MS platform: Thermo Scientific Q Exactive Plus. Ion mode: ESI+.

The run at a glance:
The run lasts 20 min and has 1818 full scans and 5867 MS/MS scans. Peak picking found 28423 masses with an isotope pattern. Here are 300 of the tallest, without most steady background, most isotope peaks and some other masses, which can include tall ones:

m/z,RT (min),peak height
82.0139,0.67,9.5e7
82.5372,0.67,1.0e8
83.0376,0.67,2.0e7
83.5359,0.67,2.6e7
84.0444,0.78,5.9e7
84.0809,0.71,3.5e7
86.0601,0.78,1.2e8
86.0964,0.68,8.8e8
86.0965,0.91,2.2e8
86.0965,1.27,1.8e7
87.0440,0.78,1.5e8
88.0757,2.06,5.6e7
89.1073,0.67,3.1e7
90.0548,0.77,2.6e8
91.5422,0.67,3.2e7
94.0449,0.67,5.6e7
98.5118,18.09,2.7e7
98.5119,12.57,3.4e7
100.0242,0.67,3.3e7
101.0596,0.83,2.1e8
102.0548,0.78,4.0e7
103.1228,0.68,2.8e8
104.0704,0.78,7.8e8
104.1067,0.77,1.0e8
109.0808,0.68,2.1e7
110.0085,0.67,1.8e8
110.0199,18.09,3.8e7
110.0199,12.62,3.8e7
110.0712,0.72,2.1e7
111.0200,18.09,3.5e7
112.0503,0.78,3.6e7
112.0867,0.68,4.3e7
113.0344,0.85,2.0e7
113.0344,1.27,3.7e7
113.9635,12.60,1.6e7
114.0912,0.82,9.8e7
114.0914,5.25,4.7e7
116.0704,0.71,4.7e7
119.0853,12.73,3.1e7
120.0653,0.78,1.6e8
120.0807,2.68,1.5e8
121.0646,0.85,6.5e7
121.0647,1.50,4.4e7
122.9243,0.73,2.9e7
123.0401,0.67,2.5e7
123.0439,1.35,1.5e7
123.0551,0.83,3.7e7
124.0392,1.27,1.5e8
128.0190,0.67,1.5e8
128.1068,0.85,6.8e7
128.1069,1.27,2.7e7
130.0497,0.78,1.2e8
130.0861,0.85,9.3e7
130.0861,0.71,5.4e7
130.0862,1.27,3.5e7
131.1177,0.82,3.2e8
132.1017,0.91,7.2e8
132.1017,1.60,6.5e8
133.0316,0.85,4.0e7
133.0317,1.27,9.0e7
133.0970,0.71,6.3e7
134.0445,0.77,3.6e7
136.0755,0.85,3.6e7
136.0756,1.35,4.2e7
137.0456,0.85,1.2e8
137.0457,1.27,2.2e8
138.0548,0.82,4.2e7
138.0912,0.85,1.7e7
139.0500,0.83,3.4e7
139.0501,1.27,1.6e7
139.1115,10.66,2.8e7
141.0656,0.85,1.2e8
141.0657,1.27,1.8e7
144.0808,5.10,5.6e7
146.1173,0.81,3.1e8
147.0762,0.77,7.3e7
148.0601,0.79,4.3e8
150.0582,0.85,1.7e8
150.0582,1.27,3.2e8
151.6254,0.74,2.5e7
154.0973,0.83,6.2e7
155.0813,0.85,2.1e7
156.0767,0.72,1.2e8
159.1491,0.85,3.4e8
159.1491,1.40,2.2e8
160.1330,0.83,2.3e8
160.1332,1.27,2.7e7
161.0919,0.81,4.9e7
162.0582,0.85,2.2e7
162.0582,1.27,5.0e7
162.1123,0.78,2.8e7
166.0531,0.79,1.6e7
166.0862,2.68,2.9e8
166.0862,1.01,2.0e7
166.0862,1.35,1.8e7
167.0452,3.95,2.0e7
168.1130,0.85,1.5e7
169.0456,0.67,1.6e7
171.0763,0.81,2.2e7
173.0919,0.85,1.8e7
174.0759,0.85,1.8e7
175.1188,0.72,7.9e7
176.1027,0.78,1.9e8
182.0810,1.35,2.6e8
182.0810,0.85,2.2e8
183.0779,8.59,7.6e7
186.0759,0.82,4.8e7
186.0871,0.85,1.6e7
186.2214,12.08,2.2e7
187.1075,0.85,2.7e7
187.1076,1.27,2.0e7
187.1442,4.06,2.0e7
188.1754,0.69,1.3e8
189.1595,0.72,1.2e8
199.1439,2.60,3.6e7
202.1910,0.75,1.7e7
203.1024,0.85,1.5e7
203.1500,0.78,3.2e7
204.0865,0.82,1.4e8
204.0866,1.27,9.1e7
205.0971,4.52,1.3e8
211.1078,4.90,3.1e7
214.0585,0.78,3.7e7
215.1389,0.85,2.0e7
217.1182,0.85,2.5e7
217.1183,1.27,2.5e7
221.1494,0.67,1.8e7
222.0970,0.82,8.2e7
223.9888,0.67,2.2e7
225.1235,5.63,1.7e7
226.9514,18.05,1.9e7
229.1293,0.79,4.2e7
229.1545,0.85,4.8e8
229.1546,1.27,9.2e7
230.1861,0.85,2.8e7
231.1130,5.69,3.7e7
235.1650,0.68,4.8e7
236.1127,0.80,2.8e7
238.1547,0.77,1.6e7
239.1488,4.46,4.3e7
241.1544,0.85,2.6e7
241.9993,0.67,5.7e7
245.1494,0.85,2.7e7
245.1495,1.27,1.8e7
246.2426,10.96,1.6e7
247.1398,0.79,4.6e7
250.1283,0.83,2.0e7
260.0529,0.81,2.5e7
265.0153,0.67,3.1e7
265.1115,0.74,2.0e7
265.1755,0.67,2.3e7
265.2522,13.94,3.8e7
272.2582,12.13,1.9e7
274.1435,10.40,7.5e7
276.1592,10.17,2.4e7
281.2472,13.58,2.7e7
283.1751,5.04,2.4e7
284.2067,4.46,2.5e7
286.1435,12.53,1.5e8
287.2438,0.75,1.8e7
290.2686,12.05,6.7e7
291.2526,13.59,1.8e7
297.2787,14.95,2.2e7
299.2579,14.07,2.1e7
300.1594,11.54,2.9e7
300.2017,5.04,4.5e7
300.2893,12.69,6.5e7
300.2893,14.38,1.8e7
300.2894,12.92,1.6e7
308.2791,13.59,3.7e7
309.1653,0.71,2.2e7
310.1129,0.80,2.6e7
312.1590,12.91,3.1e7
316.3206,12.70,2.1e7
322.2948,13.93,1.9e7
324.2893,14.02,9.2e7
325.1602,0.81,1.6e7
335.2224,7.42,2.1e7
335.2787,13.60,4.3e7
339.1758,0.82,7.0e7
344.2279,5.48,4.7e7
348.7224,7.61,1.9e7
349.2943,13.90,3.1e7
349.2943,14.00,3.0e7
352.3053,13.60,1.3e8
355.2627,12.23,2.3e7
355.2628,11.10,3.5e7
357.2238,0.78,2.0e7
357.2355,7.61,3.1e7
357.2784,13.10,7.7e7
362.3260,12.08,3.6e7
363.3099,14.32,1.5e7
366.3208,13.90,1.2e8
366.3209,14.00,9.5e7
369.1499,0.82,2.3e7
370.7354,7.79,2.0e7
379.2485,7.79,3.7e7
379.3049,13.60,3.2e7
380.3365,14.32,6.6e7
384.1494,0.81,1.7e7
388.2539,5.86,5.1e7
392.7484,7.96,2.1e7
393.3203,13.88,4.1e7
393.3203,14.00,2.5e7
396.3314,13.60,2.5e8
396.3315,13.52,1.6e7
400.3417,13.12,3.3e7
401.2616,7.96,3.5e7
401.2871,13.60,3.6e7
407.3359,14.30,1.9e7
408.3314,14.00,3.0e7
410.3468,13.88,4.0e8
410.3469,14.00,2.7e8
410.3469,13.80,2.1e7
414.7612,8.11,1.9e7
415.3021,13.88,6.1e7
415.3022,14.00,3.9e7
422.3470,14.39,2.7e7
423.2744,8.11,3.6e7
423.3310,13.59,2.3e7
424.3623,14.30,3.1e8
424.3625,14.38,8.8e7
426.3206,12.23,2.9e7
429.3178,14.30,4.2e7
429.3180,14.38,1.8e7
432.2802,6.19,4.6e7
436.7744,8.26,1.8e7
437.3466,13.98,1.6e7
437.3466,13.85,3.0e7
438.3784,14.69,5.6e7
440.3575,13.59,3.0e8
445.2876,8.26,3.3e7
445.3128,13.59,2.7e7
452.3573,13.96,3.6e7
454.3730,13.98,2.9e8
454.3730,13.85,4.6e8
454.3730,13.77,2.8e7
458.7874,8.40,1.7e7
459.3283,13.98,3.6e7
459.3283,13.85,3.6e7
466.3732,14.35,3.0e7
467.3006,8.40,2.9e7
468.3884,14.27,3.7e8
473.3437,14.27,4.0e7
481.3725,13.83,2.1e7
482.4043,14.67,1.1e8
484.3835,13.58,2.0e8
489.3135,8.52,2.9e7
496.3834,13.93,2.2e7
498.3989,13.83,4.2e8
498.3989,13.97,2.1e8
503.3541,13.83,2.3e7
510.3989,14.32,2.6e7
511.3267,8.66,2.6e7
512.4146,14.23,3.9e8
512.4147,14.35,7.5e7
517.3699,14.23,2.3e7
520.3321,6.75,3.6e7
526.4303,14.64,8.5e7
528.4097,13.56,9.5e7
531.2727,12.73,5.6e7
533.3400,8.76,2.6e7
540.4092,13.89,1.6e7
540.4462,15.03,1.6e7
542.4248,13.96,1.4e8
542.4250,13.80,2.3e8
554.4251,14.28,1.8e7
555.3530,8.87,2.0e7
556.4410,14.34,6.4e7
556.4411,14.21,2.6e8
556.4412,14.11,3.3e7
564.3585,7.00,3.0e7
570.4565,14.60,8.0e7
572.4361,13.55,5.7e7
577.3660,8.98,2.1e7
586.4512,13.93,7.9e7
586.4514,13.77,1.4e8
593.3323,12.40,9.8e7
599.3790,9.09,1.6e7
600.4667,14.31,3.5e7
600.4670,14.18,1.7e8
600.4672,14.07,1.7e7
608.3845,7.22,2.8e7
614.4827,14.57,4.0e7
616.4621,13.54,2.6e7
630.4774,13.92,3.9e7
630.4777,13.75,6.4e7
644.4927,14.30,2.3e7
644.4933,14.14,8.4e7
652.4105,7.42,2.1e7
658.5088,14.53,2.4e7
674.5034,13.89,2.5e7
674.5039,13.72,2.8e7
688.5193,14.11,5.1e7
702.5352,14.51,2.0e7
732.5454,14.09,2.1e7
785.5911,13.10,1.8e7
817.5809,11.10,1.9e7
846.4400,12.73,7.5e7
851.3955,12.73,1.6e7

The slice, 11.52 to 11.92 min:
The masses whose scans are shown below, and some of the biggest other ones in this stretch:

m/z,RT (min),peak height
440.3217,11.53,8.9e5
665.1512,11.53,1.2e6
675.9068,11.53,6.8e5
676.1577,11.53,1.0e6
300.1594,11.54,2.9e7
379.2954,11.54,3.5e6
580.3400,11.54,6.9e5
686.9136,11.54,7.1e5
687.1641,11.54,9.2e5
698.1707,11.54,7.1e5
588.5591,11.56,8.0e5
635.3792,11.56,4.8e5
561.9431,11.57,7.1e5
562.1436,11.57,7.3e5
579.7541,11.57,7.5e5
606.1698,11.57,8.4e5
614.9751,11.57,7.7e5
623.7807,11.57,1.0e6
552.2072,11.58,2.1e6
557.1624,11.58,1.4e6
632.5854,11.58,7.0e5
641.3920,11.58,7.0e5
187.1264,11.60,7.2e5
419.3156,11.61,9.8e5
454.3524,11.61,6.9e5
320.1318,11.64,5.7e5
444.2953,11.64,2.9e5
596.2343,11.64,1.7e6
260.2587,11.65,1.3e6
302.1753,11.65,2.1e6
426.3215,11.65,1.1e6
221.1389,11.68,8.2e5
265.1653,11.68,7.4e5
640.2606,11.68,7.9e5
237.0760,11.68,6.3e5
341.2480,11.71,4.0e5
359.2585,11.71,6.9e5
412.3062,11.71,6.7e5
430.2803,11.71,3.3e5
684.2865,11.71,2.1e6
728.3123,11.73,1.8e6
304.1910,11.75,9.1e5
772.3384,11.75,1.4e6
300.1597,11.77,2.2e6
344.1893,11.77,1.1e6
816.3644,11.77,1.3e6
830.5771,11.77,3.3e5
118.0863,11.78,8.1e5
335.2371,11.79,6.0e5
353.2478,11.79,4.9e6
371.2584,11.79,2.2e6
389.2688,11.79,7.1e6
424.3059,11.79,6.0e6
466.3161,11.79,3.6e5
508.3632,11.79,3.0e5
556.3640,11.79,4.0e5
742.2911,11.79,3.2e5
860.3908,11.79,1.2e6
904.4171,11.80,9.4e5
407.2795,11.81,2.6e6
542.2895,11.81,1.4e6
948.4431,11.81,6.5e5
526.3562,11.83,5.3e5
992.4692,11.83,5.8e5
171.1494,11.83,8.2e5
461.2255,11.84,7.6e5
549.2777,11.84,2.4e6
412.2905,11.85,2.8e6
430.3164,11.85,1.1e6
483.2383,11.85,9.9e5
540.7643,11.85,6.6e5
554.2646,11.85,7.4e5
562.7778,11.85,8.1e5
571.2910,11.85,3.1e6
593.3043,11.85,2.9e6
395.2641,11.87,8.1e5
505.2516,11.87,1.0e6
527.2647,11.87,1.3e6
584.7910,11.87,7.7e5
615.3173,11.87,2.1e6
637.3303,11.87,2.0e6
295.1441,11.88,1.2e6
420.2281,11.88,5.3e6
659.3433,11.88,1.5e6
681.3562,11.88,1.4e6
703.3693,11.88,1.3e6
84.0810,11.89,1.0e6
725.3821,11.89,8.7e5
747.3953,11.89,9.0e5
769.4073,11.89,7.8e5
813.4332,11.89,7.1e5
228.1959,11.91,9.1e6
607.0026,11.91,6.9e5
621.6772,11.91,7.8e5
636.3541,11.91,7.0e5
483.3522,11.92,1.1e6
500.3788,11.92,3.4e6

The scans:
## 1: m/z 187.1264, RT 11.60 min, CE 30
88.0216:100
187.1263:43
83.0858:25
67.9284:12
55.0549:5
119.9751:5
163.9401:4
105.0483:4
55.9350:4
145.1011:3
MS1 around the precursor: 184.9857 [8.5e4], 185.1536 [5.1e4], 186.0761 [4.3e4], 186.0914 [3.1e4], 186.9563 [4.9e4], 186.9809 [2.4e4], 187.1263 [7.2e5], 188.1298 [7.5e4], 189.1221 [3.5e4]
[M+H]+ of C9H18N2S, probably 3-cyclohexyl-1,1-dimethylthiourea, CN(C)C(=S)NC1CCCCC1. (p = 0.71).
Peaks: 55.0549 C4H7+ (C5H12N2S lost); 83.0858 C6H11+ (C3H8N2S lost); 88.0216 C3H6NS+ (C6H13N lost); 187.1263 C9H19N2S+ (precursor)
Chance of each structure for C9H18N2S [M+H]+: 3-cyclohexyl-1,1-dimethylthiourea, CN(C)C(=S)NC1CCCCC1 71%; not listed 29%

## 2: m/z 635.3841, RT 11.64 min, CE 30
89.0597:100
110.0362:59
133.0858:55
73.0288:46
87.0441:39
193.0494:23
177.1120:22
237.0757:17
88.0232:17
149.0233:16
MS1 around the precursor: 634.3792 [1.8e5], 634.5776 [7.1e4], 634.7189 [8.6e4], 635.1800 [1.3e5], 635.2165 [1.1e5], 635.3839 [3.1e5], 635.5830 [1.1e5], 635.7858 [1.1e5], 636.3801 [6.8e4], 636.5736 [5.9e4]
[M+H]+ of C28H58O15, probably HO-PEG14-OH, OCCOCCOCCOCCOCCOCCOCCOCCOCCOCCOCCOCCOCCOCCO. (p = 0.82) The spectrum may be mixed.
Peaks: 73.0288 C3H5O2+; 87.0441 C4H7O2+; 89.0597 C4H9O2+; 110.0362 C6H6O2+•; 133.0858 C6H13O3+; 149.0233 C8H5O3+; 177.1120 C8H17O4+; 193.0494 C10H9O4+; 237.0757 C12H13O5+
Chance of each structure for C28H58O15 [M+H]+: HO-PEG14-OH, OCCOCCOCCOCCOCCOCCOCCOCCOCCOCCOCCOCCOCCOCCO 82%; not listed 18%

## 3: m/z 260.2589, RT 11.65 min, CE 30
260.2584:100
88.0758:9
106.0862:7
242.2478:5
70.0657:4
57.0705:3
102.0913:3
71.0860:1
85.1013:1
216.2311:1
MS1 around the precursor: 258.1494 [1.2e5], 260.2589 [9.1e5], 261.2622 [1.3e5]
Ion formula C15H34NO2+; adduct and structure open. (p = 1.00).
Peaks: 57.0705 C4H9+; 71.0860 C5H11+ (C10H23NO2 lost); 85.1013 C6H13+ (C9H21NO2 lost); 216.2311 C13H30NO+ (C2H4O lost); 242.2478 C15H32NO+ (H2O lost); 260.2584 C15H34NO2+ (precursor)

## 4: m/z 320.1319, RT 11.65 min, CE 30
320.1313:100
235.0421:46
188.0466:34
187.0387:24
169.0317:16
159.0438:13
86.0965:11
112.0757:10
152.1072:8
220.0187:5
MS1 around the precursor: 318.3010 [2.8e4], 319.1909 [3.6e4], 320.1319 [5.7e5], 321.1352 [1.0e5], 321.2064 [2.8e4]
C17H22NO3S+; most likely C17H21NO3S as [M+H]+. No structure assigned. (p = 0.97).
Peaks: 86.0965 C5H12N+; 112.0757 C6H10NO+; 152.1072 C9H14NO+ (C8H8O2S lost); 159.0438 C10H7O2+ (C7H15NOS lost); 169.0317 C8H9O2S+ (C9H13NO lost); 187.0387 C11H7O3+ (C6H15NS lost); 188.0466 C11H8O3+•; 220.0187 C11H8O3S+•; 235.0421 C12H11O3S+ (C5H11N lost); 320.1313 C17H22NO3S+ (precursor)

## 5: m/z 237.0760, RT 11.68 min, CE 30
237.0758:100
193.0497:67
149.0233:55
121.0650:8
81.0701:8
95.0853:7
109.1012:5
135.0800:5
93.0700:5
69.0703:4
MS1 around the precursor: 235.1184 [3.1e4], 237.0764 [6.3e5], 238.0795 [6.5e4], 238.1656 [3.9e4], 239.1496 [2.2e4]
C12H13O5+; most likely C12H12O5 as [M+H]+. No structure assigned. (p = 0.81).
Peaks: 69.0703 C5H9+ (C7H4O5 lost); 81.0701 C6H9+ (C6H4O5 lost); 93.0700 C7H9+ (C5H4O5 lost); 121.0650 C8H9O+ (C4H4O4 lost); 135.0800 C9H11O+ (C3H2O4 lost); 149.0233 C8H5O3+ (C4H8O2 lost); 193.0497 C10H9O4+ (C2H4O lost); 237.0758 C12H13O5+ (precursor)
Chance of each structure: O=C1OCCOCCOC(=O)c2cccc1c2 as [M+H]+ 13%; O=C1OCCOCCOC(=O)c2ccc1cc2 as [M+H]+ 12%; O=C1OCCOCCOC(=O)c2ccccc21 as [M+H]+ 8%; Bis(2-Hydroxyethyl) terephthalate, O=C(OCCO)c1ccc(C(=O)OCCO)cc1 as [M+H-H2O]+ 6%; not listed 61%

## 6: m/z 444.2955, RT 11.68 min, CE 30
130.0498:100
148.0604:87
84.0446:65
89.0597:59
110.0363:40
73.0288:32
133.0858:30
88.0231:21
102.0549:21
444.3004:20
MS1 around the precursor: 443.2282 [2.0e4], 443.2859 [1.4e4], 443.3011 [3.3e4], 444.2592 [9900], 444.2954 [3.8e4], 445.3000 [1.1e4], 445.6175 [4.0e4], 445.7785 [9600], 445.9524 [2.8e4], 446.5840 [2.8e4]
C23H42NO7+; most likely C23H41NO7 as [M+H]+. No structure assigned. (p = 0.92). Likely class: Carboxylic acids and derivatives.
Peaks: 73.0288 C3H5O2+; 84.0446 C4H6NO+; 89.0597 C4H9O2+; 102.0549 C4H8NO2+; 110.0363 C6H6O2+•; 130.0498 C5H8NO3+; 133.0858 C6H13O3+; 148.0604 C5H10NO4+; 444.3004 C23H42NO7+ (precursor)
Chance of each structure for C23H41NO7 [M+H]+: 2-(17-carboxyheptadecanoylamino)pentanedioic acid, O=C(O)CCCCCCCCCCCCCCCCC(=O)NC(CCC(=O)O)C(=O)O 45%; O=C(O)CCC(NC(=O)CCCCCCCC1OC1CCCCCCCCO)C(=O)O (in silico) 4%; not listed 51%

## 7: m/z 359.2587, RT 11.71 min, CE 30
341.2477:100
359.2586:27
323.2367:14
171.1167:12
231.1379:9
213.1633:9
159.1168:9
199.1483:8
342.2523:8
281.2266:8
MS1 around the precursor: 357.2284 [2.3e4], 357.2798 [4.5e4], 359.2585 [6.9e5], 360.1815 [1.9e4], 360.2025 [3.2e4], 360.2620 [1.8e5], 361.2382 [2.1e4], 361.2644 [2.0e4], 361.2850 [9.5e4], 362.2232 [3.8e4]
Ion formula C23H35O3+; adduct and structure open. (p = 1.00).
Peaks: 159.1168 C12H15+; 171.1167 C13H15+ (C10H20O3 lost); 199.1483 C15H19+ (C8H16O3 lost); 213.1633 C16H21+ (C7H14O3 lost); 231.1379 C15H19O2+ (C8H16O lost); 281.2266 C21H29+ (C2H6O3 lost); 323.2367 C23H31O+ (2 H2O lost); 341.2477 C23H33O2+ (H2O lost); 359.2586 C23H35O3+ (precursor)

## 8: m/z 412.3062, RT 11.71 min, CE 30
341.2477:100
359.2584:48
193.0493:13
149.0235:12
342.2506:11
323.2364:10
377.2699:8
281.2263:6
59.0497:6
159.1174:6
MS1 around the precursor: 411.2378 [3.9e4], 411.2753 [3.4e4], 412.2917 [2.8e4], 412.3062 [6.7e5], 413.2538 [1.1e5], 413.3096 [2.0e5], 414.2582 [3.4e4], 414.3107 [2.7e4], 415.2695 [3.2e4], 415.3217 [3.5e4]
Likely Norcholic acid, CC(CC(=O)O)C1CCC2C3C(O)CC4CC(O)CCC4(C)C3CC(O)C12C or a close isomer (C23H38O5, [M+NH4]+). (p = 0.74).
Peaks: 59.0497 C3H7O+; 149.0235 C8H5O3+; 159.1174 C12H15+; 193.0493 C10H9O4+; 281.2263 C21H29+; 323.2364 C23H31O+; 341.2477 C23H33O2+; 359.2584 C23H35O3+ (2 H2O + NH3 lost); 377.2699 C23H37O4+ (H2O + NH3 lost)
Chance of each structure for C23H38O5 [M+NH4]+: Norcholic acid, CC(CC(=O)O)C1CCC2C3C(O)CC4CC(O)CCC4(C)C3CC(O)C12C 28%; CC(CCC(=O)O)C1CCC2C1C(O)CC1C2C(O)CC2CC(O)CCC21C 7%; CC(CCC(=O)O)C1CCC2C3C(O)CC4CC(O)CCC4C3CC(O)C12C 5%; Noravicholic acid, CC(CC(=O)O)C1C(O)CC2C3C(O)CC4CC(O)CCC4(C)C3CCC21C 3%; not listed 57%

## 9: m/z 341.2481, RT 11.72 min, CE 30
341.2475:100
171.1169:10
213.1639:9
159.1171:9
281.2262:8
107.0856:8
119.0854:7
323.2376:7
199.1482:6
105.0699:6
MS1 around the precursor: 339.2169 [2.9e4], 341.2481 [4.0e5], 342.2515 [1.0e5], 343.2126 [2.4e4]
Appears at about the same time as scan 8, whose fragments include this mass, so it may be a piece formed before the scan. From this scan alone: Ion formula C23H33O2+; adduct and structure open. (p = 1.00).
Peaks: 105.0699 C8H9+; 107.0856 C8H11+; 119.0854 C9H11+; 159.1171 C12H15+ (C11H18O2 lost); 171.1169 C13H15+ (C10H18O2 lost); 199.1482 C15H19+ (C8H14O2 lost); 213.1639 C16H21+ (C7H12O2 lost); 281.2262 C21H29+ (C2H4O2 lost); 323.2376 C23H31O+ (H2O lost); 341.2475 C23H33O2+ (precursor)

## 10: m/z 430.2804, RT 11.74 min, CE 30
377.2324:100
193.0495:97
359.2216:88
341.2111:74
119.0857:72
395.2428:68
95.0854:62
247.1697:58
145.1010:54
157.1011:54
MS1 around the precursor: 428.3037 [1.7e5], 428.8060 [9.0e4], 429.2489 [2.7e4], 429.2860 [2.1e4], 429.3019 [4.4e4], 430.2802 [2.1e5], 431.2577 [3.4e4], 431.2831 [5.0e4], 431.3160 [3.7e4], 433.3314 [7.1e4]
Ion formula probably C22H40NO7+. (p = 0.53).
Peaks: 95.0854 C7H11+; 119.0857 C9H11+; 145.1010 C11H13+; 157.1011 C12H13+; 193.0495 C10H9O4+; 341.2111 C22H29O3+; 359.2216 C22H31O4+; 377.2324 C22H33O5+ (2 H2O + NH3 lost); 395.2428 C22H35O6+ (H2O + NH3 lost)

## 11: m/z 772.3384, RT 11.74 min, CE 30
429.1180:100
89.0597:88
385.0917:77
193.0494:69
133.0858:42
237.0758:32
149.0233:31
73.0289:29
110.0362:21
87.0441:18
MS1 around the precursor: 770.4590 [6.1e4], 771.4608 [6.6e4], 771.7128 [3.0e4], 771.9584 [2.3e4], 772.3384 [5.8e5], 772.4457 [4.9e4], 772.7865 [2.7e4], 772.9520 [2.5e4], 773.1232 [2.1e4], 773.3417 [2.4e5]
C36H54NO17+; most likely C36H50O17 as [M+NH4]+. No structure assigned. (p = 0.77).
Peaks: 73.0289 C3H5O2+; 87.0441 C4H7O2+; 89.0597 C4H9O2+; 110.0362 C6H6O2+•; 133.0858 C6H13O3+; 149.0233 C8H5O3+; 193.0494 C10H9O4+; 237.0758 C12H13O5+; 385.0917 C20H17O8+

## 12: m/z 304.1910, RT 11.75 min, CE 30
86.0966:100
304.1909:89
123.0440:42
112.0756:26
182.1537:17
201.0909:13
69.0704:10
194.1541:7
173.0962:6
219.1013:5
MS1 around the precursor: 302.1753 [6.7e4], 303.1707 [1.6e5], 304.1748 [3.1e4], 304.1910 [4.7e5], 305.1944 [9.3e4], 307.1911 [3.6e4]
Ion formula C18H26NO3+; adduct and structure open. (p = 1.00).
Peaks: 69.0704 C5H9+; 86.0966 C5H12N+; 112.0756 C6H10NO+ (C12H16O2 lost); 123.0440 C7H7O2+ (C11H19NO lost); 173.0962 C12H13O+ (C6H13NO2 lost); 182.1537 C11H20NO+ (C7H6O2 lost); 194.1541 C12H20NO+ (C6H6O2 lost); 201.0909 C13H13O2+ (C5H13NO lost); 219.1013 C13H15O3+ (C5H11N lost); 304.1909 C18H26NO3+ (precursor)

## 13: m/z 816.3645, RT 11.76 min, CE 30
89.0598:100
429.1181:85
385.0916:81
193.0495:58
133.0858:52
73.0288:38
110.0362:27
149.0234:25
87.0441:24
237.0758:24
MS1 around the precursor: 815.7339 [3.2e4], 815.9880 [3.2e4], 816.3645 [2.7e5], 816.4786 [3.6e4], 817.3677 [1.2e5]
C38H58NO18+; most likely C38H54O18 as [M+NH4]+. No structure assigned. (p = 0.77).
Peaks: 73.0288 C3H5O2+; 87.0441 C4H7O2+; 89.0598 C4H9O2+; 110.0362 C6H6O2+•; 133.0858 C6H13O3+; 149.0234 C8H5O3+; 193.0495 C10H9O4+; 237.0758 C12H13O5+; 385.0916 C20H17O8+; 429.1181 C22H21O9+

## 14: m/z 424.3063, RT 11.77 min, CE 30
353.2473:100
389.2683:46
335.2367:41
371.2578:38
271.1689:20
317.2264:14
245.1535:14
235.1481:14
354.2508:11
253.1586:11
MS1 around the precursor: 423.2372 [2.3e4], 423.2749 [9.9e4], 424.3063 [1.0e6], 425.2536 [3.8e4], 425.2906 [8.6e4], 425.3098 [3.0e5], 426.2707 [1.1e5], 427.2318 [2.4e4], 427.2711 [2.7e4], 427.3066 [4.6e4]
[M+NH4]+ of C24H38O5; best candidate, uncertain: 7-Ketodeoxycholic acid, CC(CCC(=O)O)C1CCC2C3C(=O)CC4CC(O)CCC4(C)C3CC(O)C12C. (p = 0.67). Likely class: Steroids and steroid derivatives.
Peaks: 335.2367 C24H31O+; 353.2473 C24H33O2+; 371.2578 C24H35O3+ (2 H2O + NH3 lost); 389.2683 C24H37O4+ (H2O + NH3 lost)
Chance of each structure for C24H38O5 [M+NH4]+: 7-Ketodeoxycholic acid, CC(CCC(=O)O)C1CCC2C3C(=O)CC4CC(O)CCC4(C)C3CC(O)C12C 67%; not listed 33%

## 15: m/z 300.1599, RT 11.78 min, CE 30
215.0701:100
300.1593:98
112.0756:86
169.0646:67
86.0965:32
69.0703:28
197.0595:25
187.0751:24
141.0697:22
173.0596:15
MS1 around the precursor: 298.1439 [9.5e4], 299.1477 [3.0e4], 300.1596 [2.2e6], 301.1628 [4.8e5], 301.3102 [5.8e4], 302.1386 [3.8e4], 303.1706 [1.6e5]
[M+H]+ of C18H21NO3; best candidate, uncertain: O=C(C=CC=CC=Cc1ccc(O)c(O)c1)N1CCCCC1. (p = 0.56).
Peaks: 69.0703 C5H9+; 86.0965 C5H12N+; 112.0756 C6H10NO+ (C12H12O2 lost); 141.0697 C11H9+ (C7H13NO3 lost); 169.0646 C12H9O+ (C6H13NO2 lost); 173.0596 C11H9O2+ (C7H13NO lost); 187.0751 C12H11O2+ (C6H11NO lost); 197.0595 C13H9O2+ (C5H13NO lost); 215.0701 C13H11O3+ (C5H11N lost); 300.1593 C18H22NO3+ (precursor)
Chance of each structure for C18H21NO3 [M+H]+: O=C(C=CC=CC=Cc1ccc(O)c(O)c1)N1CCCCC1 56%; not listed 44%

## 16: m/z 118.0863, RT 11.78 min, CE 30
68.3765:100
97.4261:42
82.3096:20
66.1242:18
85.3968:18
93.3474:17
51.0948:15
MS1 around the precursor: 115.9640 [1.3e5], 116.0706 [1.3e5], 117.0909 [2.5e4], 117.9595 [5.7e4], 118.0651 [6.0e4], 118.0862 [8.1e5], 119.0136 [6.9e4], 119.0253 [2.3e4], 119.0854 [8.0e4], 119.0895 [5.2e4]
Ion formula probably C5H12NO2+. A better scan would help confirm this. Some main peaks are unassigned, so the spectrum may be mixed.

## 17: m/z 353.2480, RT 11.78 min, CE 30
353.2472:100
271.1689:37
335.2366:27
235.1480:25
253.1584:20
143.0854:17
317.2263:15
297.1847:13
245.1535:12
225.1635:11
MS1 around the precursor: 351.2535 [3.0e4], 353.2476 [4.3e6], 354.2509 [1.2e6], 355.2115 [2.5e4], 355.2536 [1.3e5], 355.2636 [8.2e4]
Comes out with scan 14, which has this ion among its fragments, so it may be a piece formed before the scan. From this scan alone: Ion formula C24H33O2+; adduct and structure open. (p = 0.99).
Peaks: 143.0854 C11H11+; 225.1635 C17H21+ (C7H12O2 lost); 235.1480 C18H19+ (C6H14O2 lost); 245.1535 C16H21O2+ (C8H12 lost); 253.1584 C18H21O+ (C6H12O lost); 271.1689 C18H23O2+ (C6H10 lost); 297.1847 C20H25O2+ (C4H8 lost); 317.2263 C24H29+ (2 H2O lost); 335.2366 C24H31O+ (H2O lost); 353.2472 C24H33O2+ (precursor)

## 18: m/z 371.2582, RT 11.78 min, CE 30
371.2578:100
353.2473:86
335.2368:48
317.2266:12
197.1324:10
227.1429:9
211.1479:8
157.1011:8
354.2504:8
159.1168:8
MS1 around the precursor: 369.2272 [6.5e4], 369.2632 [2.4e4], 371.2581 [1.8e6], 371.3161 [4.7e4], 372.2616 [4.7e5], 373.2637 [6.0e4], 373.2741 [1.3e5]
Appears at about the same time as scan 14, and the two masses fit one molecule, C24H38O5, as [M+NH4]+ there and [M+H-2H2O]+ here. So this ion is probably C24H35O3+.
Peaks: 157.1011 C12H13+; 159.1168 C12H15+; 197.1324 C15H17+ (C9H18O3 lost); 211.1479 C16H19+ (C8H16O3 lost); 227.1429 C16H19O+ (C8H16O2 lost); 317.2266 C24H29+ (3 H2O lost); 335.2368 C24H31O+ (2 H2O lost); 353.2473 C24H33O2+ (H2O lost); 371.2578 C24H35O3+ (precursor)

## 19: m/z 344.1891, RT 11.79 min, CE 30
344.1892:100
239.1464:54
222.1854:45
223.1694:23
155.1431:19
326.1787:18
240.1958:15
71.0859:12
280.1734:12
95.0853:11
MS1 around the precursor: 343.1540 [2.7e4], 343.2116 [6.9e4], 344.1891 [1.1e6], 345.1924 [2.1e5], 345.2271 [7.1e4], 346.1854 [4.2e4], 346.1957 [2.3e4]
Ion formula C17H30NO4S+; adduct and structure open. (p = 0.98).
Peaks: 71.0859 C5H11+; 95.0853 C7H11+; 155.1431 C10H19O+ (C7H11NO3S lost); 222.1854 C14H24NO+ (C3H6O3S lost); 223.1694 C14H23O2+ (C3H7NO2S lost); 239.1464 C14H23OS+ (C3H7NO3 lost); 240.1958 C14H26NO2+ (C3H4O2S lost); 280.1734 C16H26NOS+ (CH2O2 + H2O lost); 326.1787 C17H28NO3S+ (H2O lost); 344.1892 C17H30NO4S+ (precursor)

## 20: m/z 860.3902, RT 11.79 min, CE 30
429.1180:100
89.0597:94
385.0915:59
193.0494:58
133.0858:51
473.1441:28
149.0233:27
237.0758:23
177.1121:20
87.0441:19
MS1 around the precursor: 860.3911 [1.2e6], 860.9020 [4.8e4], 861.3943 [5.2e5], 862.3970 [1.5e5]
C40H62NO19+; most likely C40H58O19 as [M+NH4]+. No structure assigned. (p = 0.75).
Peaks: 87.0441 C4H7O2+; 89.0597 C4H9O2+; 133.0858 C6H13O3+; 149.0233 C8H5O3+; 177.1121 C8H17O4+; 193.0494 C10H9O4+; 237.0758 C12H13O5+; 385.0915 C20H17O8+; 429.1180 C22H21O9+; 473.1441 C24H25O10+

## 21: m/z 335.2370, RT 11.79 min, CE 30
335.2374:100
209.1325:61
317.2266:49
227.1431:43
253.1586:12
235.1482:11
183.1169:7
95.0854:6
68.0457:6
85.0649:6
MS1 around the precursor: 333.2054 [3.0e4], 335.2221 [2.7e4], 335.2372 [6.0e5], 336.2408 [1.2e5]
Appears at about the same time as scan 14, whose fragments include this mass, so it may be a piece formed before the scan. Without that clue: Ion formula probably C24H31O+. May be an in-source fragment. (p = 0.85).
Peaks: 85.0649 C5H9O+; 95.0854 C7H11+; 183.1169 C14H15+ (C10H16O lost); 209.1325 C16H17+ (C8H14O lost); 227.1431 C16H19O+ (C8H12 lost); 235.1482 C18H19+ (C6H12O lost); 253.1586 C18H21O+ (C6H10 lost); 317.2266 C24H29+ (H2O lost); 335.2374 C24H31O+ (precursor)

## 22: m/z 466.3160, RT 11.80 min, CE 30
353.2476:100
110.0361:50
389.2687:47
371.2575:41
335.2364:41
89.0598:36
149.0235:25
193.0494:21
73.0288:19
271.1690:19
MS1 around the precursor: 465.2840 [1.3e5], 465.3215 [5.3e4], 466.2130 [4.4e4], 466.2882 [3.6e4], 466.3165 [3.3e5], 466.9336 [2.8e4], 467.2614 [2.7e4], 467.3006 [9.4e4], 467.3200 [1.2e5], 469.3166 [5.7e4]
C26H44NO6+; most likely C26H40O6 as [M+NH4]+. No structure assigned. (p = 0.84).
Peaks: 73.0288 C3H5O2+; 110.0361 C6H6O2+•; 149.0235 C8H5O3+; 193.0494 C10H9O4+; 335.2364 C24H31O+; 353.2476 C24H33O2+; 371.2575 C24H35O3+; 389.2687 C24H37O4+ (C2H7NO2 lost)
Chance of each structure for C26H40O6 [M+NH4]+: CC(=O)OC1CC2CC(O)CCC2(C)C2CC(=O)C3(C)C(C(C)CCC(=O)O)CCC3C12 8%; CC(=O)OC1CC2C(C(=O)CC3CC(O)CCC32C)C2CCC(C(C)CCC(=O)O)C12C (in silico) 3%; not listed 89%

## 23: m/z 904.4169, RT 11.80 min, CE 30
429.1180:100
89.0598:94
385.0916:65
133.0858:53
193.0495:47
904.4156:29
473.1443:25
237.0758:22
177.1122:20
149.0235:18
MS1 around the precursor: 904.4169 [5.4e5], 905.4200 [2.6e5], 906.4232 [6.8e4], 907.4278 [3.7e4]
C42H66NO20+; most likely C42H62O20 as [M+NH4]+. No structure assigned. (p = 0.85).
Peaks: 89.0598 C4H9O2+; 133.0858 C6H13O3+; 149.0235 C8H5O3+; 177.1122 C8H17O4+; 193.0495 C10H9O4+; 237.0758 C12H13O5+; 385.0916 C20H17O8+; 429.1180 C22H21O9+; 473.1443 C24H25O10+; 904.4156 C42H66NO20+ (precursor)
Chance of each structure for C42H62O20 [M+NH4]+: O=C(OCCOCCOCCOCCOCCOCCO)c1ccc(C(=O)OCCOC(=O)c2ccc(C(=O)OCCOCCOCCOCCOCCOCCO)cc2)cc1 (in silico) 6%; O=C(OCCOCCOCCOCCOCCOCCO)c1cccc(C(=O)OCCOC(=O)c2cccc(C(=O)OCCOCCOCCOCCOCCOCCO)c2)c1 (in silico) 4%; not listed 90%

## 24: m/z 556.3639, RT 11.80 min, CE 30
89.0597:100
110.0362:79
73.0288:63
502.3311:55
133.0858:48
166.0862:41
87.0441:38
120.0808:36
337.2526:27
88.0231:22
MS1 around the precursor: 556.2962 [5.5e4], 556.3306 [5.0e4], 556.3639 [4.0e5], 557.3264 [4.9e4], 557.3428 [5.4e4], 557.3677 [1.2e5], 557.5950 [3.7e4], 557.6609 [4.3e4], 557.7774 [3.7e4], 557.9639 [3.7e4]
Tentatively Phe-CA, CC(CCC(=O)NC(Cc1ccccc1)C(=O)O)C1CCC2C3C(O)CC4CC(O)CCC4(C)C3CC(O)C12C or a related isomer (C33H49NO6, [M+H]+). The call may need more than this one scan. (p = 0.50).
Peaks: 73.0288 C3H5O2+; 87.0441 C4H7O2+; 110.0362 C6H6O2+•; 120.0808 C8H10N+; 166.0862 C9H12NO2+; 337.2526 C24H33O+; 502.3311 C33H44NO3+ (3 H2O lost)
Chance of each structure for C33H49NO6 [M+H]+: Phe-CA, CC(CCC(=O)NC(Cc1ccccc1)C(=O)O)C1CCC2C3C(O)CC4CC(O)CCC4(C)C3CC(O)C12C 29%; not listed 71%

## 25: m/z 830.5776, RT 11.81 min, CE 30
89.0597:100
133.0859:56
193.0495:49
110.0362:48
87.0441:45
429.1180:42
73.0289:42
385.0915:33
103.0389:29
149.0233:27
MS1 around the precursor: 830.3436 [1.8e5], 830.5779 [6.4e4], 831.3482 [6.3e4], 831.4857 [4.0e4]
Ion formula C48H80NO10+; adduct and structure open. Another ion of the same compound would help confirm this. (p = 0.95).
Peaks: 73.0289 C3H5O2+; 87.0441 C4H7O2+; 103.0389 C4H7O3+; 110.0362 C6H6O2+•; 149.0233 C8H5O3+; 193.0495 C10H9O4+; 385.0915 C20H17O8+; 429.1180 C22H21O9+

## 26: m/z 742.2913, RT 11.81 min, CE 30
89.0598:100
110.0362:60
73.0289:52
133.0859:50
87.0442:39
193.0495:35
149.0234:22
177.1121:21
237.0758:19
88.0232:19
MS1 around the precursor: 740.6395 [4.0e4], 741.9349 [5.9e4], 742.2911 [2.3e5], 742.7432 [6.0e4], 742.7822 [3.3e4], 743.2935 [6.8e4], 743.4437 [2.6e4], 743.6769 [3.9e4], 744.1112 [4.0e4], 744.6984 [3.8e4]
C34H48NO17+; most likely C34H44O17 as [M+NH4]+. No structure assigned. (p = 0.74).
Peaks: 73.0289 C3H5O2+; 87.0442 C4H7O2+; 89.0598 C4H9O2+; 110.0362 C6H6O2+•; 133.0859 C6H13O3+; 149.0234 C8H5O3+; 177.1121 C8H17O4+; 193.0495 C10H9O4+; 237.0758 C12H13O5+

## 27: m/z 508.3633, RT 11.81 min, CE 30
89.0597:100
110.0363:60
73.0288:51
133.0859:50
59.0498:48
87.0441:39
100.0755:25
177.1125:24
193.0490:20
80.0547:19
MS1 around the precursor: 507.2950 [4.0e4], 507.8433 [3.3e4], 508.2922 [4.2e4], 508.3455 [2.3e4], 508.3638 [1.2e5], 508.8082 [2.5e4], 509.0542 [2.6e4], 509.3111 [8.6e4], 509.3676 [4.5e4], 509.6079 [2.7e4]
Tentatively Val-CA, CC(C)C(NC(=O)CCC(C)C1CCC2C3C(O)CC4CC(O)CCC4(C)C3CC(O)C12C)C(=O)O or a related isomer (C29H49NO6, [M+H]+). (p = 0.51) The spectrum may be mixed.
Peaks: 59.0498 C3H7O+; 73.0288 C3H5O2+; 87.0441 C4H7O2+; 100.0755 C5H10NO+; 110.0363 C6H6O2+•; 193.0490 C10H9O4+

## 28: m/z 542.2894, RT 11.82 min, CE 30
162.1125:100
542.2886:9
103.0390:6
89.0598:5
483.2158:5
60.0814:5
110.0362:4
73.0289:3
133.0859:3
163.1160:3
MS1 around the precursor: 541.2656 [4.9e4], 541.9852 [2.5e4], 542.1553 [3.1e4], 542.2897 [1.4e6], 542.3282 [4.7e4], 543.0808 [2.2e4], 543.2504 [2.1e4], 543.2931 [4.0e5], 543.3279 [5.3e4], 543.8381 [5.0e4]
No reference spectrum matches. Tentative formulas, best first: C34H40NO5+ 0.57; C26H44N3O7S+ 0.11. Assuming C34H40NO5+: fragment formulas: 483.2158 C31H31O5+, 162.1125 C7H16NO3+, 103.0390 C4H7O3+, 60.0814 C3H10N+.

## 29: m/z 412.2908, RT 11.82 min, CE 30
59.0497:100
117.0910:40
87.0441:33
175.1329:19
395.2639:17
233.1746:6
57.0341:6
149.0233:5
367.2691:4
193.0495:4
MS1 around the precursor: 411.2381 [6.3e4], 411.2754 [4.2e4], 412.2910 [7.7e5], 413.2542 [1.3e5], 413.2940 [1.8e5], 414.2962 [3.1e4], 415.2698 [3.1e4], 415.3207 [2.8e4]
Ion formula probably C19H42NO8+. (p = 0.66).
Peaks: 57.0341 C3H5O+; 59.0497 C3H7O+; 87.0441 C4H7O2+; 117.0910 C6H13O2+; 149.0233 C8H5O3+; 175.1329 C9H19O3+; 233.1746 C12H25O4+ (C7H17NO4 lost); 367.2691 C18H39O7+ (CH3NO lost); 395.2639 C19H39O8+ (NH3 lost)
Chance of each structure for C19H38O8 [M+NH4]+: CC(COC(C)COC(C)COC(C)COC(C)COC(C)CO)OC=O (in silico) 10%; CC(O)COC(C)COC(C)COC(C)COC(C)COC(C)COC=O (in silico) 6%; not listed 84%

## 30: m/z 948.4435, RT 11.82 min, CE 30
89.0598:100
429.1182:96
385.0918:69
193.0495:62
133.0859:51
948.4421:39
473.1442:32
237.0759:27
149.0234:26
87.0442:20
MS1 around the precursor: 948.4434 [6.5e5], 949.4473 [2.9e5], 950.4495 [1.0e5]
C44H70NO21+; most likely C44H66O21 as [M+NH4]+. No structure assigned. (p = 0.78).
Peaks: 87.0442 C4H7O2+; 89.0598 C4H9O2+; 133.0859 C6H13O3+; 149.0234 C8H5O3+; 193.0495 C10H9O4+; 237.0759 C12H13O5+; 385.0918 C20H17O8+; 429.1182 C22H21O9+; 473.1442 C24H25O10+; 948.4421 C44H70NO21+ (precursor)

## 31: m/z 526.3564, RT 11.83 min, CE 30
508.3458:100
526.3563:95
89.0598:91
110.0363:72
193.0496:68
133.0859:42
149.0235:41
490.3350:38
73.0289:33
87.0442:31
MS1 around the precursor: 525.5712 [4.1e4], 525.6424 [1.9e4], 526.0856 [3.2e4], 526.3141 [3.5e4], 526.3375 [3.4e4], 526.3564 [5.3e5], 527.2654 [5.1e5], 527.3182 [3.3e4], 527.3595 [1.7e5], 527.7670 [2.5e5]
C29H52NO5S+; most likely C29H51NO5S as [M+H]+. No structure assigned. (p = 0.75).
Peaks: 73.0289 C3H5O2+; 87.0442 C4H7O2+; 110.0363 C6H6O2+•; 149.0235 C8H5O3+; 193.0496 C10H9O4+; 490.3350 C29H48NO3S+ (2 H2O lost); 508.3458 C29H50NO4S+ (H2O lost); 526.3563 C29H52NO5S+ (precursor)

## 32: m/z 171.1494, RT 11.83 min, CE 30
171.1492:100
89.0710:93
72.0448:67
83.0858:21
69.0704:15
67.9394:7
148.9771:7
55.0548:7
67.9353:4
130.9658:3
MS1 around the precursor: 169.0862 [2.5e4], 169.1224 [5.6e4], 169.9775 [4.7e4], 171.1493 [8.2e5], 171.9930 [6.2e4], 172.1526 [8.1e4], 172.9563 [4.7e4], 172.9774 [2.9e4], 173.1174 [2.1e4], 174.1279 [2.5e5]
C9H19N2O+; most likely C9H18N2O as [M+H]+. No structure assigned. (p = 0.89).
Peaks: 55.0548 C4H7+ (C5H12N2O lost); 69.0704 C5H9+ (C4H10N2O lost); 72.0448 C3H6NO+ (C6H13N lost); 83.0858 C6H11+ (C3H8N2O lost); 89.0710 C3H9N2O+ (C6H10 lost); 171.1492 C9H19N2O+ (precursor)
Chance of each structure for C9H18N2O [M+H]+: 3-Cyclohexyl-1,1-dimethylurea, CN(C)C(=O)NC1CCCCC1 28%; not listed 72%

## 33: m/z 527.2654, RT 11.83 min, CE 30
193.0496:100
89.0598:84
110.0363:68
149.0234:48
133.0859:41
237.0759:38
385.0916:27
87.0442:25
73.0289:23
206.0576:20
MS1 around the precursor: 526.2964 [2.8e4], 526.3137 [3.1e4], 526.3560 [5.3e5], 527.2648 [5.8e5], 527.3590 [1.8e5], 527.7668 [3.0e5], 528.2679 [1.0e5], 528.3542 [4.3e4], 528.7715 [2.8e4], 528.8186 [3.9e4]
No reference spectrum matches. Tentative formulas, best first: C30H39O8+ 0.11. Small ions: 133.0859 C6H13O3+, 89.0598 C4H9O2+, 87.0442 C4H7O2+, 73.0289 C3H5O2+. Commonly read as 133.0859 (polyethylene glycol unit), 89.0598 (polyethylene glycol unit), though other structures fit.

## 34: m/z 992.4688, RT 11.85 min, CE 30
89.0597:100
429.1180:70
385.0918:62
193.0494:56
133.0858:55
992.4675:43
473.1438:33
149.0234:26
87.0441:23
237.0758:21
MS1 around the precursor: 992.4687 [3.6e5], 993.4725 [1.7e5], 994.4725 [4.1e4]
C46H74NO22+; most likely C46H70O22 as [M+NH4]+. No structure assigned. (p = 0.80).
Peaks: 87.0441 C4H7O2+; 89.0597 C4H9O2+; 133.0858 C6H13O3+; 149.0234 C8H5O3+; 193.0494 C10H9O4+; 237.0758 C12H13O5+; 385.0918 C20H17O8+; 429.1180 C22H21O9+; 473.1438 C24H25O10+; 992.4675 C46H74NO22+ (precursor)

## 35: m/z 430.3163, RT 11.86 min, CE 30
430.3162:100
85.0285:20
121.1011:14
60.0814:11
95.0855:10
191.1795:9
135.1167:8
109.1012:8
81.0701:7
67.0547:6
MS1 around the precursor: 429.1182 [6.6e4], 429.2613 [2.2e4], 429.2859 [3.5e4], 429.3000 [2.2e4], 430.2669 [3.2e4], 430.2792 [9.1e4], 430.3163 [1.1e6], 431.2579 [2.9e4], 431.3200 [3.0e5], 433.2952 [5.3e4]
[M+H]+ of CAR 16:1;O2, C23H43NO6 (rule-based lipid annotation).
Peaks: 60.0814 C3H10N+; 67.0547 C5H7+; 81.0701 C6H9+; 85.0285 C4H5O2+; 95.0855 C7H11+; 109.1012 C8H13+; 121.1011 C9H13+; 135.1167 C10H15+; 191.1795 C14H23+; 430.3162 C23H44NO6+ (precursor)

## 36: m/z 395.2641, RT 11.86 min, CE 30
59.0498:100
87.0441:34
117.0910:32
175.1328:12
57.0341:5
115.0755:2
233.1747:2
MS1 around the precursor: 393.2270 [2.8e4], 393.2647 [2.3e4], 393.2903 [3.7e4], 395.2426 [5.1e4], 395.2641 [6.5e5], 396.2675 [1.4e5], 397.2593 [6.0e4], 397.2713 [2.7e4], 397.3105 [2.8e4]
Comes out with scan 29, whose fragments include this mass, so it may be a piece broken off in the ion source. Going by this scan only: Ion formula probably C19H39O8+. (p = 0.79).
Peaks: 57.0341 C3H5O+; 59.0498 C3H7O+; 87.0441 C4H7O2+; 117.0910 C6H13O2+; 175.1328 C9H19O3+

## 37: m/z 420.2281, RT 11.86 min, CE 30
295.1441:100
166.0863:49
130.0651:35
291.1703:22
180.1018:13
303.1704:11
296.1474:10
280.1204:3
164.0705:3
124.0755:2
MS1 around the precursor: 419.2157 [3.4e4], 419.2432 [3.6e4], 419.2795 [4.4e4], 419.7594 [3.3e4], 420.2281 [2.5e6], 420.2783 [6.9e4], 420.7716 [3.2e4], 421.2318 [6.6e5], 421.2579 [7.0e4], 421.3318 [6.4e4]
Ion formula probably C25H30N3O3+. (p = 0.61).
Peaks: 130.0651 C9H8N+; 166.0863 C9H12NO2+; 180.1018 C10H14NO2+; 291.1703 C16H23N2O3+ (C9H7N lost); 295.1441 C18H19N2O2+ (C7H11NO lost); 303.1704 C17H23N2O3+ (C8H7N lost)

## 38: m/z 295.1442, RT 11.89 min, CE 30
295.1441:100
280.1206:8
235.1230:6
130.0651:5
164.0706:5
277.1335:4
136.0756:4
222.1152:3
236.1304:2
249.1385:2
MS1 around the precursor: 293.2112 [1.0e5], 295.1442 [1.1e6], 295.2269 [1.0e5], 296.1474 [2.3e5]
Appears at about the same time as scan 37, which has this ion among its fragments, so it may be a piece formed before the scan. Without that clue: Ion formula C18H19N2O2+; adduct and structure open. (p = 0.99). Likely class: Indoles and derivatives.
Peaks: 130.0651 C9H8N+ (C9H11NO2 lost); 136.0756 C8H10NO+ (C10H9NO lost); 164.0706 C9H10NO2+ (C9H9N lost); 222.1152 C15H14N2+•; 235.1230 C16H15N2+ (C2H4O2 lost); 236.1304 C16H16N2+•; 249.1385 C17H17N2+ (CH2O2 lost); 277.1335 C18H17N2O+ (H2O lost); 280.1206 C17H16N2O2+•; 295.1441 C18H19N2O2+ (precursor)

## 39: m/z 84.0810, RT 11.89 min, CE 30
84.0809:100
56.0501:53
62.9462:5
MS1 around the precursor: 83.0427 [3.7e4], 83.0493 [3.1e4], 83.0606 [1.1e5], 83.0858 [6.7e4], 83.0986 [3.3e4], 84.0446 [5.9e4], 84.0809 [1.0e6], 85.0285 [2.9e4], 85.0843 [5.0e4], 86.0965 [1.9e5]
Ion formula C5H10N+; adduct and structure open. A better scan would help confirm this. (p = 0.98).
Peaks: 56.0501 C3H6N+ (C2H4 lost); 84.0809 C5H10N+ (precursor)
Chance of each structure: Prolinol, OCC1CCCN1 as [M+H-H2O]+ 24%; piperidin-3-ol, OC1CCCNC1 as [M+H-H2O]+ 9%; Tetrahydropyridine, C1=CNCCC1 as [M+H]+ 4%; not listed 63%

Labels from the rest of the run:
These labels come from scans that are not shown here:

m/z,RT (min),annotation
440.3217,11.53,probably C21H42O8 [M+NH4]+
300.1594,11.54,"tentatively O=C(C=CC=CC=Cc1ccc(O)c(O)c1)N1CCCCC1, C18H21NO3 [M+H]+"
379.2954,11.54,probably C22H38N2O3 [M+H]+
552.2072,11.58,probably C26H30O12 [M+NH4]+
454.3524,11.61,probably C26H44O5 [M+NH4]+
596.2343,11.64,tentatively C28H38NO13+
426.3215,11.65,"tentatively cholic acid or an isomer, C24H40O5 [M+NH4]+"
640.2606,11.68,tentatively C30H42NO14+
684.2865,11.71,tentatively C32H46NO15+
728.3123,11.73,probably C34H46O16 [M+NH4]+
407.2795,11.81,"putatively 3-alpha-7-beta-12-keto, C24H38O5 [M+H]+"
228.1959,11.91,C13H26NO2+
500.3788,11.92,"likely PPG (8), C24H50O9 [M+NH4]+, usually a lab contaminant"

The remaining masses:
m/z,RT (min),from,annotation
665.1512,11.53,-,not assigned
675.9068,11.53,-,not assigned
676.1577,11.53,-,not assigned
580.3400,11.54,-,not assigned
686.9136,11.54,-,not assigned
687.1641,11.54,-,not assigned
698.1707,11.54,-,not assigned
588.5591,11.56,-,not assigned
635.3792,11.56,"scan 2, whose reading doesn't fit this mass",not assigned
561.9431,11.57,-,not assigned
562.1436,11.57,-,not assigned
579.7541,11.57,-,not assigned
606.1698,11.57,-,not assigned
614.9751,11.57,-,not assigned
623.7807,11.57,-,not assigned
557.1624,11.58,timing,probably [M+Na]+ of the molecule that gives 552.2072 (C26H30O12)
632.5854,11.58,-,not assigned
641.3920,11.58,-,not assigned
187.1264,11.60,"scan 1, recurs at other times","likely 3-cyclohexyl-1,1-dimethylthiourea, C9H18N2S [M+H]+ (perhaps background, or a peak's tail)"
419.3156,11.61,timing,probably [M+H-H2O]+ of the molecule that gives 454.3524 (C26H44O5)
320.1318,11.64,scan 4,probably C17H21NO3S [M+H]+
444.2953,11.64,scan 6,probably C23H41NO7 [M+H]+
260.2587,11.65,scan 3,C15H34NO2+
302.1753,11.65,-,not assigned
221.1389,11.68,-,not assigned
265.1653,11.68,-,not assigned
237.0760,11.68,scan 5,probably C12H12O5 [M+H]+
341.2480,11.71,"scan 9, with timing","C23H33O2+, probably an in-source fragment of the molecule that gives 412.3062 (likely Norcholic acid or an isomer)"
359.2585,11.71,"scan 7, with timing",probably [M+H-2H2O]+ of the molecule that gives 412.3062 (likely Norcholic acid or an isomer)
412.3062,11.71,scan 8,"likely Norcholic acid or an isomer, C23H38O5 [M+NH4]+"
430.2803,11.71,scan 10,tentatively C22H40NO7+
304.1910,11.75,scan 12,C18H26NO3+
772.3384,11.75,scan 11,probably C36H50O17 [M+NH4]+
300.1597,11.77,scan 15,"tentatively O=C(C=CC=CC=Cc1ccc(O)c(O)c1)N1CCCCC1, C18H21NO3 [M+H]+"
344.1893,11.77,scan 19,C17H30NO4S+
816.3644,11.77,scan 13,probably C38H54O18 [M+NH4]+
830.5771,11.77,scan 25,probably C48H80NO10+
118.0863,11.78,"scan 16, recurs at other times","tentatively C5H12NO2+ (the spectrum may be mixed) (perhaps background, or a peak's tail)"
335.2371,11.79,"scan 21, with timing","C24H31O+, probably an in-source fragment of the molecule that gives 424.3059 (tentatively 7-Ketodeoxycholic acid)"
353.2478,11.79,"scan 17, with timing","C24H33O2+, probably an in-source fragment of the molecule that gives 424.3059 (tentatively 7-Ketodeoxycholic acid)"
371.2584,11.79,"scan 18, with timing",probably [M+H-2H2O]+ of the molecule that gives 424.3059 (tentatively 7-Ketodeoxycholic acid)
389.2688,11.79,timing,probably [M+H-H2O]+ of the molecule that gives 424.3059 (tentatively 7-Ketodeoxycholic acid)
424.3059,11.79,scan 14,"tentatively 7-Ketodeoxycholic acid, C24H38O5 [M+NH4]+"
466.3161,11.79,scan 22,probably C26H40O6 [M+NH4]+
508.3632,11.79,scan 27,"tentatively Val-CA or an isomer, C29H49NO6 [M+H]+ (the spectrum may be mixed)"
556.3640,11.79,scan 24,"tentatively Phe-CA or an isomer, C33H49NO6 [M+H]+"
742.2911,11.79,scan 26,probably C34H44O17 [M+NH4]+
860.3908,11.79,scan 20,probably C40H58O19 [M+NH4]+
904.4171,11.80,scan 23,probably C42H62O20 [M+NH4]+
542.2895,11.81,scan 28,not assigned
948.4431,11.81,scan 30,probably C44H66O21 [M+NH4]+
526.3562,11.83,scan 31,probably C29H51NO5S [M+H]+
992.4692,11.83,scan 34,probably C46H70O22 [M+NH4]+
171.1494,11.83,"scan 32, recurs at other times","probably C9H18N2O [M+H]+ (perhaps background, or a peak's tail)"
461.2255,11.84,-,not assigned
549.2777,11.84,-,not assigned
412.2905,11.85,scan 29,tentatively C19H42NO8+
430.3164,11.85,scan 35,"CAR 16:1;O2, C23H43NO6 [M+H]+"
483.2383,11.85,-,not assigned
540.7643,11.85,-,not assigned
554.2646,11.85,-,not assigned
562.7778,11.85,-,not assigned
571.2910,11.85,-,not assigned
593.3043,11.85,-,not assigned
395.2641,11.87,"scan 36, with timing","C19H39O8+, probably an in-source fragment of the molecule that gives 412.2905 (tentatively C19H42NO8+)"
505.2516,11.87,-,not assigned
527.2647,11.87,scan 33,not assigned
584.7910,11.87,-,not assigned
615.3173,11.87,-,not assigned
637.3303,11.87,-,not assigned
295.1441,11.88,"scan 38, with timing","C18H19N2O2+, probably an in-source fragment of the molecule that gives 420.2281 (tentatively C25H30N3O3+)"
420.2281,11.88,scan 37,tentatively C25H30N3O3+
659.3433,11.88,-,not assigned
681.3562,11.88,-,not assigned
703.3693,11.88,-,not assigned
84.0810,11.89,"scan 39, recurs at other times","probably C5H10N+ (perhaps background, or a peak's tail)"
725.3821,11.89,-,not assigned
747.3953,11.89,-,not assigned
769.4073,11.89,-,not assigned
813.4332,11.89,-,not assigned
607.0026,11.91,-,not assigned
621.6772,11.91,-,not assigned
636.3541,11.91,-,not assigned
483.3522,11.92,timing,"probably [M+H]+ of the molecule that gives 500.3788 (likely PPG (8)), usually a lab contaminant"

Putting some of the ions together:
- At 11.58 min, 2 masses probably come from one molecule, C26H30O12: 552.2072 [M+NH4]+ and 557.1624 [M+Na]+.
- At 11.61 min, 2 masses probably come from one molecule, C26H44O5: 454.3524 [M+NH4]+ and 419.3156 [M+H-H2O]+.
- At 11.71 min, 3 masses probably come from one molecule, likely Norcholic acid or an isomer (C23H38O5): 412.3062 [M+NH4]+, 359.2585 [M+H-2H2O]+ and 341.2480 fragment.
- At 11.79 min, 5 masses probably come from one molecule, tentatively 7-Ketodeoxycholic acid (C24H38O5): 424.3059 [M+NH4]+, 389.2688 [M+H-H2O]+, 371.2584 [M+H-2H2O]+, 335.2371 fragment and 353.2478 fragment.
- At 11.92 min, 2 masses probably come from one molecule, likely PPG (8) (C24H50O9), usually a lab contaminant: 500.3788 [M+NH4]+ and 483.3522 [M+H]+.